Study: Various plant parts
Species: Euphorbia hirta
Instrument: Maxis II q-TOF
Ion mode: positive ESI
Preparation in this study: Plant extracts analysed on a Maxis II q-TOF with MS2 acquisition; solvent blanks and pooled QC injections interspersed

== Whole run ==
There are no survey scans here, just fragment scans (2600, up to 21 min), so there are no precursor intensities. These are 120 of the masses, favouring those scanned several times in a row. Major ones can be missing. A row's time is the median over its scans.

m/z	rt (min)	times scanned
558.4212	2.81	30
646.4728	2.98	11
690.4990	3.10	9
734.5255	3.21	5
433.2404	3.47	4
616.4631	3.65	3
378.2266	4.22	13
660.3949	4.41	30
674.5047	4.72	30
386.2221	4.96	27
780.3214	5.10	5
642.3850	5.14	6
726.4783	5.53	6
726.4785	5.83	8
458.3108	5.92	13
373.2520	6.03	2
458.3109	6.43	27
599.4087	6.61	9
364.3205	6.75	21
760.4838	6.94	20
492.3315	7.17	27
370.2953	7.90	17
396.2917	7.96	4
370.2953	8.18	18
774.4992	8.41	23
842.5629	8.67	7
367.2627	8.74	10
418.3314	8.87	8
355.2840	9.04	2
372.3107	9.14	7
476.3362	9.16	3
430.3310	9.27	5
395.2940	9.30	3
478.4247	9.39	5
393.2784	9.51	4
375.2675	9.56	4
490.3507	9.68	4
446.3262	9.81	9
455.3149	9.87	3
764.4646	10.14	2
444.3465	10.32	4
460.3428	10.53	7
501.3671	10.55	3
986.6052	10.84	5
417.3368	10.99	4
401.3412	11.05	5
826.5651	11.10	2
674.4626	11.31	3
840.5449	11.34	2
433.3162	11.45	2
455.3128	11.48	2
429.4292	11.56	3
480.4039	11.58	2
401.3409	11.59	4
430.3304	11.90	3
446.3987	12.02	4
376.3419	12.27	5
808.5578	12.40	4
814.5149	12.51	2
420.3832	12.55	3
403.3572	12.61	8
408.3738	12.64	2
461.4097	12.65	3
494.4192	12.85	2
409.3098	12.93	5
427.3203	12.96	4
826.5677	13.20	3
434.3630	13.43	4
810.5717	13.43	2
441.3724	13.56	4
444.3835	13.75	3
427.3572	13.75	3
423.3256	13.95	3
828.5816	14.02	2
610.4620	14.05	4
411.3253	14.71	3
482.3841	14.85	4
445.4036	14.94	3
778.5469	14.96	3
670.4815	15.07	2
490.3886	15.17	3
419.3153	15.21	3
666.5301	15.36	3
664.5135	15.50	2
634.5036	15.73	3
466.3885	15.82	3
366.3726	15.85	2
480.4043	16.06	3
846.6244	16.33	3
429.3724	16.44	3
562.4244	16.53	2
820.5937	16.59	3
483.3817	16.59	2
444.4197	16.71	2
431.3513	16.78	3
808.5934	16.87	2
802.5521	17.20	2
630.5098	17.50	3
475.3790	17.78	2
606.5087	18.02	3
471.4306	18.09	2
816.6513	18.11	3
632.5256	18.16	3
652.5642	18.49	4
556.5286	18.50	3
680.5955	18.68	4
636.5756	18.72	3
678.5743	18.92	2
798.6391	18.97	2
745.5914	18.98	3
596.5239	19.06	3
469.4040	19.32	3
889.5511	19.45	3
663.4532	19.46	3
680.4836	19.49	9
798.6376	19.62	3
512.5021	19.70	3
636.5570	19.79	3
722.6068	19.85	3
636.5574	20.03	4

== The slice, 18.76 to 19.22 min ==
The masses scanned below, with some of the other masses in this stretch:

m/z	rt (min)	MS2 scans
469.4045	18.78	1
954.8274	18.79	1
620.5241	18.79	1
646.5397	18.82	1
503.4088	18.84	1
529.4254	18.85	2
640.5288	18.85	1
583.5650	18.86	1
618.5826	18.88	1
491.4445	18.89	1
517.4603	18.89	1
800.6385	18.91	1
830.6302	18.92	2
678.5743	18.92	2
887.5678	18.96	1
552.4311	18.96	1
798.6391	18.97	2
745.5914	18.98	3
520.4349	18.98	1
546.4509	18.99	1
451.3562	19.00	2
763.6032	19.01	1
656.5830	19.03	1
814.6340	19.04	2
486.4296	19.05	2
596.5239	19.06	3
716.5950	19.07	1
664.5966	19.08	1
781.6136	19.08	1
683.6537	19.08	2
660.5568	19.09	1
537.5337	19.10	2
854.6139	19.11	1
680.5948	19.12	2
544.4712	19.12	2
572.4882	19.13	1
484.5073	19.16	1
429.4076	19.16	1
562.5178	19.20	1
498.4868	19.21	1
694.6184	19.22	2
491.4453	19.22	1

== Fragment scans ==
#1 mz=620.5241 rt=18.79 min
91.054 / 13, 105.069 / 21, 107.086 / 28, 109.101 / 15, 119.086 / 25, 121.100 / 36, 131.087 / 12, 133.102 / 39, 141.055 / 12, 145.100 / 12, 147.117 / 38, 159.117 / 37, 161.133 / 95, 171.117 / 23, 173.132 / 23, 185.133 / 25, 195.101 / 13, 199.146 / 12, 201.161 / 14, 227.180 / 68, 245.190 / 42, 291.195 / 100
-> Best ion formula, uncertain: C38H70NO5+. Estimated probability 0.61.
Annotated peaks:
  91.054 C7H7+
  105.069 C8H9+
  107.086 C8H11+
  109.101 C8H13+
  141.055 C7H9O3+
  145.100 C11H13+
  147.117 C11H15+
  159.117 C12H15+
  171.117 C13H15+
  173.132 C13H17+
  195.101 C11H15O3+
  227.180 C17H23+
  245.190 C17H25O+
  291.195 C18H27O3+

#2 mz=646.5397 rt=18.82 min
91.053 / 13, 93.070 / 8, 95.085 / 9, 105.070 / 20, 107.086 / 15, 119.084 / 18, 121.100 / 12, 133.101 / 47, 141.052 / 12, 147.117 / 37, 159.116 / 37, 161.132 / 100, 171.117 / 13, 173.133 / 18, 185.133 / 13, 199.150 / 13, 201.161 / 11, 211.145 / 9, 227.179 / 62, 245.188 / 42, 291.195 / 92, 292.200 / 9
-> Best ion formula, uncertain: C40H72NO5+. Estimated probability 0.81.
Annotated peaks:
  91.053 C7H7+
  93.070 C7H9+
  95.085 C7H11+
  105.070 C8H9+
  107.086 C8H11+
  119.084 C9H11+
  147.117 C11H15+
  159.116 C12H15+
  171.117 C13H15+
  173.133 C13H17+
  227.179 C17H23+
  291.195 C18H27O3+

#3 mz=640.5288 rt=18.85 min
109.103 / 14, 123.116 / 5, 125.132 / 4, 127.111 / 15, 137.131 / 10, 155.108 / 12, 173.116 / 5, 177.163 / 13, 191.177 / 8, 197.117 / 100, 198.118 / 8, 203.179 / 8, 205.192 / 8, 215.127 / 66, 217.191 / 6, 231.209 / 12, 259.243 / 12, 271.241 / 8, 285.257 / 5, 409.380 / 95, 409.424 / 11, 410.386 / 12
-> C41H70NO4+; most likely C41H66O4 as [M+NH4]+. No structure assigned. Estimated probability 0.95.
Annotated peaks:
  125.132 C9H17+
  127.111 C8H15O+
  177.163 C13H21+
  197.117 C11H17O3+
  203.179 C15H23+
  215.127 C11H19O4+
  231.209 C17H27+
  271.241 C20H31+
  285.257 C21H33+

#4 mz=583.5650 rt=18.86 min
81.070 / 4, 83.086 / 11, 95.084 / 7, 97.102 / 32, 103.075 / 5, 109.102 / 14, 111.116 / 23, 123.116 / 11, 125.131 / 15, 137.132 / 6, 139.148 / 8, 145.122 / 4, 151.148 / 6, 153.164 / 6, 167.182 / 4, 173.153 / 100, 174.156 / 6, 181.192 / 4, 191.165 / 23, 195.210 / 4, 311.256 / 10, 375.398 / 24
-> Best ion formula, uncertain: C37H75O4+. Estimated probability 0.62.
Annotated peaks:
  81.070 C6H9+
  83.086 C6H11+
  97.102 C7H13+
  103.075 C5H11O2+
  109.102 C8H13+
  111.116 C8H15+
  125.131 C9H17+
  137.132 C10H17+
  139.148 C10H19+
  145.122 C8H17O2+
  151.148 C11H19+
  153.164 C11H21+
  173.153 C10H21O2+
  191.165 C10H23O3+
  195.210 C14H27+
  311.256 C19H35O3+

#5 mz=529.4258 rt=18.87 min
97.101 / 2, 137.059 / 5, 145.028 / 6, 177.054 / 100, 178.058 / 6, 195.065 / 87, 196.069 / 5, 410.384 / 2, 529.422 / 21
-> Best ion formula, uncertain: C34H57O4+. A better scan would help confirm this. Estimated probability 0.88.
Annotated peaks:
  137.059 C8H9O2+
  145.028 C9H5O2+
  177.054 C10H9O3+
  195.065 C10H11O4+
  529.422 precursor

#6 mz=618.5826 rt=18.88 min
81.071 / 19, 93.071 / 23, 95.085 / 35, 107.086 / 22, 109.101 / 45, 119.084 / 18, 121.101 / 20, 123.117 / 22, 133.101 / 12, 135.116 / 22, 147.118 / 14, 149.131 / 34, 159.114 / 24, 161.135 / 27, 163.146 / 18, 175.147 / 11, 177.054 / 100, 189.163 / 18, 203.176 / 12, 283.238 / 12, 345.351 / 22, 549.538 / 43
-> By mass alone: 109.101 C8H13+, 107.086 C8H11+.

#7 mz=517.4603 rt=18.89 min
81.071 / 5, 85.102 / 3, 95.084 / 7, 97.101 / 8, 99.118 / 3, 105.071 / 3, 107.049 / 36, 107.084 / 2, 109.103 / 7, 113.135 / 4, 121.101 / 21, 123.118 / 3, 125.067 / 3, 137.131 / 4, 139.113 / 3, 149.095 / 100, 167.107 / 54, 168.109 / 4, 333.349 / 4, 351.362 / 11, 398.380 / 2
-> By mass alone: 107.049 C7H7O+, 97.101 C7H13+.

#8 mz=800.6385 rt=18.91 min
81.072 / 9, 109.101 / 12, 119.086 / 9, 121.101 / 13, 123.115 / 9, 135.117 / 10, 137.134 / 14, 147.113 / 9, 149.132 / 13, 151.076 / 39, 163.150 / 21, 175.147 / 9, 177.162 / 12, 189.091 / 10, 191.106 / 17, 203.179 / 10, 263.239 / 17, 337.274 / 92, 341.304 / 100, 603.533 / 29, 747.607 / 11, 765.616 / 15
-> By mass alone: 109.101 C8H13+.

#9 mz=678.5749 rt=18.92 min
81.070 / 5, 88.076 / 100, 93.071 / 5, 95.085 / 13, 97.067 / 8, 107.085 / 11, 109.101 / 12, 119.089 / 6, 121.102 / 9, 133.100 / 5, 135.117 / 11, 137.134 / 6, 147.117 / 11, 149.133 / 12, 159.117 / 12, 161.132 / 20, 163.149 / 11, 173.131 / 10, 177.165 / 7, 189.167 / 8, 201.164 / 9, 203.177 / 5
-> By mass alone: 147.117 C11H15+, 109.101 C8H13+, 107.085 C8H11+, 95.085 C7H11+.

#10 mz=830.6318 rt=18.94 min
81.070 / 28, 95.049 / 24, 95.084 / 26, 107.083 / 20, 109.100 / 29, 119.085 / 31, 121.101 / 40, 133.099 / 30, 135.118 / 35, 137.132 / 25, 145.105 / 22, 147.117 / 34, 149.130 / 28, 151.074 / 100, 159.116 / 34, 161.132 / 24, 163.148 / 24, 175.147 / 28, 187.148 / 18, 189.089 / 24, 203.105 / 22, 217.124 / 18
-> By mass alone: 163.148 C12H19+, 159.116 C12H15+, 147.117 C11H15+, 137.132 C10H17+, 119.085 C9H11+, 109.100 C8H13+, 95.049 C6H7O+, 81.070 C6H9+.

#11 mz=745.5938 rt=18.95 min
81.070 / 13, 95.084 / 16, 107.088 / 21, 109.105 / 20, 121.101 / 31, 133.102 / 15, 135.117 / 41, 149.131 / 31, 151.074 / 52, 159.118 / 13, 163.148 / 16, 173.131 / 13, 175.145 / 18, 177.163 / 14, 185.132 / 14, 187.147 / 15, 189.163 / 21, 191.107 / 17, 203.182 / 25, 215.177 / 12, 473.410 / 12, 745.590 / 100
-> By mass alone: 163.148 C12H19+, 81.070 C6H9+.

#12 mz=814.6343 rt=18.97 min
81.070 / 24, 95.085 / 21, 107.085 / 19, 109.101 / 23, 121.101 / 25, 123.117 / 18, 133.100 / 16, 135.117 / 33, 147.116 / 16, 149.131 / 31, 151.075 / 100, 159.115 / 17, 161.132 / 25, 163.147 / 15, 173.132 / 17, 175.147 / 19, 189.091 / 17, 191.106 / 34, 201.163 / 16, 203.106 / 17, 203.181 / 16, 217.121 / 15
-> By mass alone: 173.132 C13H17+, 163.147 C12H19+, 147.116 C11H15+, 109.101 C8H13+, 95.085 C7H11+, 81.070 C6H9+.

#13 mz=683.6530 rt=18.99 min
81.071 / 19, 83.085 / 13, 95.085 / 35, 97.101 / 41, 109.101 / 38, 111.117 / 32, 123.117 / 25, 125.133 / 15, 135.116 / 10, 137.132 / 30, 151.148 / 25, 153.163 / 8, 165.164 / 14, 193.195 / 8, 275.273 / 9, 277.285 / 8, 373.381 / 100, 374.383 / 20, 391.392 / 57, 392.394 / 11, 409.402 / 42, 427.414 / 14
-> Best ion formula, uncertain: C46H84NO2+. The selected precursor is its M+1 isotope peak. Estimated probability 0.60.

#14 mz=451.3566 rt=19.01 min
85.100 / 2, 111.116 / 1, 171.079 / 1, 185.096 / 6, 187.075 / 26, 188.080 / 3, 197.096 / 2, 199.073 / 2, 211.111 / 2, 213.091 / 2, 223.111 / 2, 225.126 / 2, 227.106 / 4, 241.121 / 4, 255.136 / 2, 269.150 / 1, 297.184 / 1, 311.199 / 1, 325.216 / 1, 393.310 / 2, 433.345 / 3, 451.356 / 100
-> [M+H]+ of C31H46O2; a weak lead is Phylloquinone, CC(=CCC1=C(C)C(=O)c2ccccc2C1=O)CCCC(C)CCCC(C)CCCC(C)C or something close to it. Estimated probability 0.60.
Possible structures (probability):
  0.23 Phylloquinone, CC(=CCC1=C(C)C(=O)c2ccccc2C1=O)CCCC(C)CCCC(C)CCCC(C)C as [M+H]+
  0.12 Cc1c2c(c3ccccc3c1O)OC(C)(CCCC(C)CCCC(C)CCCC(C)C)C=C2 as [M+H]+
  0.04 2-Hydroxy-vitamin K, CC(=CCC1C(=O)c2ccccc2C(=O)C1(C)O)CCCC(C)CCCC(C)CCCC(C)C as [M+H-H2O]+
  0.03 3-hydroxy-2-methyl-3-phytyl-2,3-dihydro-1,4-naphthoquinone, CC(=CCC1(O)C(=O)c2ccccc2C(=O)C1C)CCCC(C)CCCC(C)CCCC(C)C as [M+H-H2O]+
  0.58 something else
Annotated peaks:
  85.100 C6H13+
  111.116 C8H15+
  171.079 C12H11O+
  185.096 C13H13O+
  187.075 C12H11O2+
  197.096 C14H13O+
  211.111 C15H15O+
  213.091 C14H13O2+
  223.111 C16H15O+
  225.126 C16H17O+
  227.106 C15H15O2+
  241.121 C16H17O2+
  297.184 C20H25O2+
  311.199 C21H27O2+
  325.216 C22H29O2+
  433.345 C31H45O+ loss of H2O
  451.356 precursor

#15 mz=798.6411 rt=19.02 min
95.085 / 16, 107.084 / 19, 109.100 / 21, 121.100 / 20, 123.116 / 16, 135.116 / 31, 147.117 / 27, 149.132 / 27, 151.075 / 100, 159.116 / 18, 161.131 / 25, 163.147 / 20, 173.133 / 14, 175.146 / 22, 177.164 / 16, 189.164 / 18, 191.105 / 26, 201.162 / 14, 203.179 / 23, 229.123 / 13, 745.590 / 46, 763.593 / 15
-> Best ion formula, uncertain: C53H84NO4+. Estimated probability 0.65.
Annotated peaks:
  95.085 C7H11+
  109.100 C8H13+
  147.117 C11H15+
  151.075 C9H11O2+
  159.116 C12H15+
  173.133 C13H17+
  177.164 C13H21+
  189.164 C14H21+
  203.179 C15H23+
  229.123 C15H17O2+
  745.590 C53H77O2+ loss of 2 H2O + NH3

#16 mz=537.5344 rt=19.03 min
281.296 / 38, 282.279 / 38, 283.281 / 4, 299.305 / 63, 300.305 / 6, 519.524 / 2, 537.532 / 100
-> [M+H]+ of C34H68N2O2; a weak lead is N-[2-(hexadecanoylamino)ethyl]hexadecanamide, CCCCCCCCCCCCCCCC(=O)NCCNC(=O)CCCCCCCCCCCCCCC or something close to it. Estimated probability 0.66.
Annotated peaks:
  281.296 C18H37N2+
  282.279 C18H36NO+
  299.305 C18H39N2O+
  537.532 precursor

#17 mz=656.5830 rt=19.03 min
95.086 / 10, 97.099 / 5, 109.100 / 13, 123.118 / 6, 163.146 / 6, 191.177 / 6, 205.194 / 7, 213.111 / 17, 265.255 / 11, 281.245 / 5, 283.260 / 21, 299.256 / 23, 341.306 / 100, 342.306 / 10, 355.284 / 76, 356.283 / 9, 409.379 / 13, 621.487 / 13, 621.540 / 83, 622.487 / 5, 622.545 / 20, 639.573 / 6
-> Composition C39H78NO6+; not identified further. Estimated probability 0.97.
Annotated peaks:
  95.086 C7H11+
  109.100 C8H13+
  205.194 C15H25+
  213.111 C11H17O4+
  341.306 C24H39N+•
  355.284 C21H39O4+

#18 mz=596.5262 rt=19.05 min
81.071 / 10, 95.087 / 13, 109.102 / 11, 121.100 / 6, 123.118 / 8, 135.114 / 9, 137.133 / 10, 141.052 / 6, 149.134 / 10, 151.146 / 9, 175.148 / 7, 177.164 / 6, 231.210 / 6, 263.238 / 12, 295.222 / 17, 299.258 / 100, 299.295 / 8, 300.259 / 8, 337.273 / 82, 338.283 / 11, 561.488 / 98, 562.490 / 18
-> diacylglycerol; DG 15:0_18:2; C36H66O5; [M+NH4]+.
Annotated peaks:
  81.071 C6H9+
  109.102 C8H13+
  175.148 C13H19+
  231.210 C17H27+
  299.258 C18H35O3+
  299.295 C19H39O2+
  337.273 C21H37O3+
  561.488 C36H65O4+ loss of H2O + NH3

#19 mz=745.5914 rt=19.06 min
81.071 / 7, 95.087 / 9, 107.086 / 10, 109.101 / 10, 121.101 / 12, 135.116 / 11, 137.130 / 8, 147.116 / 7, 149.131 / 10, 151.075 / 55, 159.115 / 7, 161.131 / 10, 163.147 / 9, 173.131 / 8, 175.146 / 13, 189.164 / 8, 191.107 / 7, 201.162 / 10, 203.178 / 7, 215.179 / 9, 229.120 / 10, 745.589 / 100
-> By mass alone: 147.116 C11H15+, 109.101 C8H13+, 107.086 C8H11+.

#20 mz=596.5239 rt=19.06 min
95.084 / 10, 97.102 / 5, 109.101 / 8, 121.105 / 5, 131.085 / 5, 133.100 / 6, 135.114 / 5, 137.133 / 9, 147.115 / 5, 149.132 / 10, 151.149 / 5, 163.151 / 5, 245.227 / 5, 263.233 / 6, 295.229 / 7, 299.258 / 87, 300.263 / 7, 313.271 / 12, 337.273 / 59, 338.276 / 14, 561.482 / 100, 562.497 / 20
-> Level 3: DG 15:0_18:2 | C36H66O5 | [M+NH4]+.
Annotated peaks:
  109.101 C8H13+
  131.085 C10H11+
  137.133 C10H17+
  299.258 C18H35O3+
  337.273 C21H37O3+

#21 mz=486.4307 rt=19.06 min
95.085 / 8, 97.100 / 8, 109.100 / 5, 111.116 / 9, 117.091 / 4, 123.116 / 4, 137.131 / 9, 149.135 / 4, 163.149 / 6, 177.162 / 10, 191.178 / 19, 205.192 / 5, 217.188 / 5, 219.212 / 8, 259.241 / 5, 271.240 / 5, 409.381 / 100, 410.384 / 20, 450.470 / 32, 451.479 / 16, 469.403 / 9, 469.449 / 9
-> Best ion formula, uncertain: C32H56NO2+. Another ion of the same compound would help confirm this. Estimated probability 0.70.
Annotated peaks:
  95.085 C7H11+
  109.100 C8H13+
  111.116 C8H15+
  117.091 C6H13O2+
  259.241 C19H31+
  409.381 C30H49+ loss of C2H7NO2
  469.403 C32H53O2+ loss of NH3

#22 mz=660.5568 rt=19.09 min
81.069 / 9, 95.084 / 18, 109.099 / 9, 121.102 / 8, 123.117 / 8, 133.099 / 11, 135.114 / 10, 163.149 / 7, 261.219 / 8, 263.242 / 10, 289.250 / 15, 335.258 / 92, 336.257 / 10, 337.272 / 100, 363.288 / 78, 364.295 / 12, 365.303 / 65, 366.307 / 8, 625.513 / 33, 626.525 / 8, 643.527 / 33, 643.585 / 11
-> Best ion formula, uncertain: C41H74NO5+.
Annotated peaks:
  81.069 C6H9+
  95.084 C7H11+
  335.258 C21H35O3+
  337.272 C21H37O3+
  363.288 C23H39O3+
  365.303 C23H41O3+
  643.527 C41H71O5+ loss of NH3

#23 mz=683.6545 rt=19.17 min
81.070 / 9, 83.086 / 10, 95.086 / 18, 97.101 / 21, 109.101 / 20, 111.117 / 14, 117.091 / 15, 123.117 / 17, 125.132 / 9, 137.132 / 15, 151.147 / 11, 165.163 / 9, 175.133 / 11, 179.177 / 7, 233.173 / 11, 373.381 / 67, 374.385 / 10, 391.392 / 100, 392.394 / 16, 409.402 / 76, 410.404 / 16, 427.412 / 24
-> Best ion formula, uncertain: C46H84NO2+. The selected precursor is its M+1 isotope peak. Estimated probability 0.55.

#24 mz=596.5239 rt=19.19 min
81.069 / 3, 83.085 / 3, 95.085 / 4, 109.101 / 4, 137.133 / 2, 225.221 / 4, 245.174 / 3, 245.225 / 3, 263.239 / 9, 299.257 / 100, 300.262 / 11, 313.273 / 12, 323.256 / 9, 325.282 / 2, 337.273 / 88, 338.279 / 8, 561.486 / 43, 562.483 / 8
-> Lipid: DG 15:0_18:2 (C36H66O5, [M+NH4]+).
Annotated peaks:
  95.085 C7H11+
  109.101 C8H13+
  225.221 C15H29O+
  299.257 C18H35O3+
  313.273 C19H37O3+
  323.256 C20H35O3+
  337.273 C21H37O3+
  561.486 C36H65O4+ loss of H2O + NH3
  562.483 C35H64NO4+

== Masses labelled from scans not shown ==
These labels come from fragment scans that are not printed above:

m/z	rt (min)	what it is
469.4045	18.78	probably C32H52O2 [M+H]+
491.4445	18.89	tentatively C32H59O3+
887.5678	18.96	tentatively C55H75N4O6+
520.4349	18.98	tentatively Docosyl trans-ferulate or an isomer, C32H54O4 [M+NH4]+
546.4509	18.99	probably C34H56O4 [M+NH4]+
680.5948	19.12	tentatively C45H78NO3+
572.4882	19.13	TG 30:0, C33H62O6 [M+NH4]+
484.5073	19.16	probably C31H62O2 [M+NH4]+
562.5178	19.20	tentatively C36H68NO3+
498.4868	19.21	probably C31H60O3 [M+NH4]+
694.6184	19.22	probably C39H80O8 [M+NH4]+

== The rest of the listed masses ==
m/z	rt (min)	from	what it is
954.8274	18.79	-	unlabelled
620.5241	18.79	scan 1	tentatively C38H70NO5+
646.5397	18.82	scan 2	tentatively C40H72NO5+
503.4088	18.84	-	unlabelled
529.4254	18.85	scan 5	tentatively C34H57O4+
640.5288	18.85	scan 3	probably C41H66O4 [M+NH4]+
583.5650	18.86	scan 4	tentatively C37H75O4+
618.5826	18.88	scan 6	unlabelled
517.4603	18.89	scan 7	unlabelled
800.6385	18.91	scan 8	unlabelled
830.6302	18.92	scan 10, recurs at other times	unlabelled (perhaps background, or a peak's tail)
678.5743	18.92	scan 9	unlabelled
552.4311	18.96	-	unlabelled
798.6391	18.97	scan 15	tentatively C53H84NO4+
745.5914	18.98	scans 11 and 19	unlabelled
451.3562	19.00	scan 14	tentatively Phylloquinone or an isomer, C31H46O2 [M+H]+
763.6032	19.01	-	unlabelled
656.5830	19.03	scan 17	C39H78NO6+
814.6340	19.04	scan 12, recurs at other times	unlabelled (perhaps background, or a peak's tail)
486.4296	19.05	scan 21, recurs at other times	tentatively C32H56NO2+ (perhaps background, or a peak's tail)
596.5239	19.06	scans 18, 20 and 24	DG 15:0_18:2, C36H66O5 [M+NH4]+
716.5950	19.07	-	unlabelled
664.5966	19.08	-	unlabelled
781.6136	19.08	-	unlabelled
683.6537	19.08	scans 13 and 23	perhaps an isotope peak of C46H84NO2+
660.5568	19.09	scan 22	tentatively C41H74NO5+
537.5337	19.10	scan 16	tentatively N-[2-(hexadecanoylamino)ethyl]hexadecanamide or an isomer, C34H68N2O2 [M+H]+, usually a lab contaminant
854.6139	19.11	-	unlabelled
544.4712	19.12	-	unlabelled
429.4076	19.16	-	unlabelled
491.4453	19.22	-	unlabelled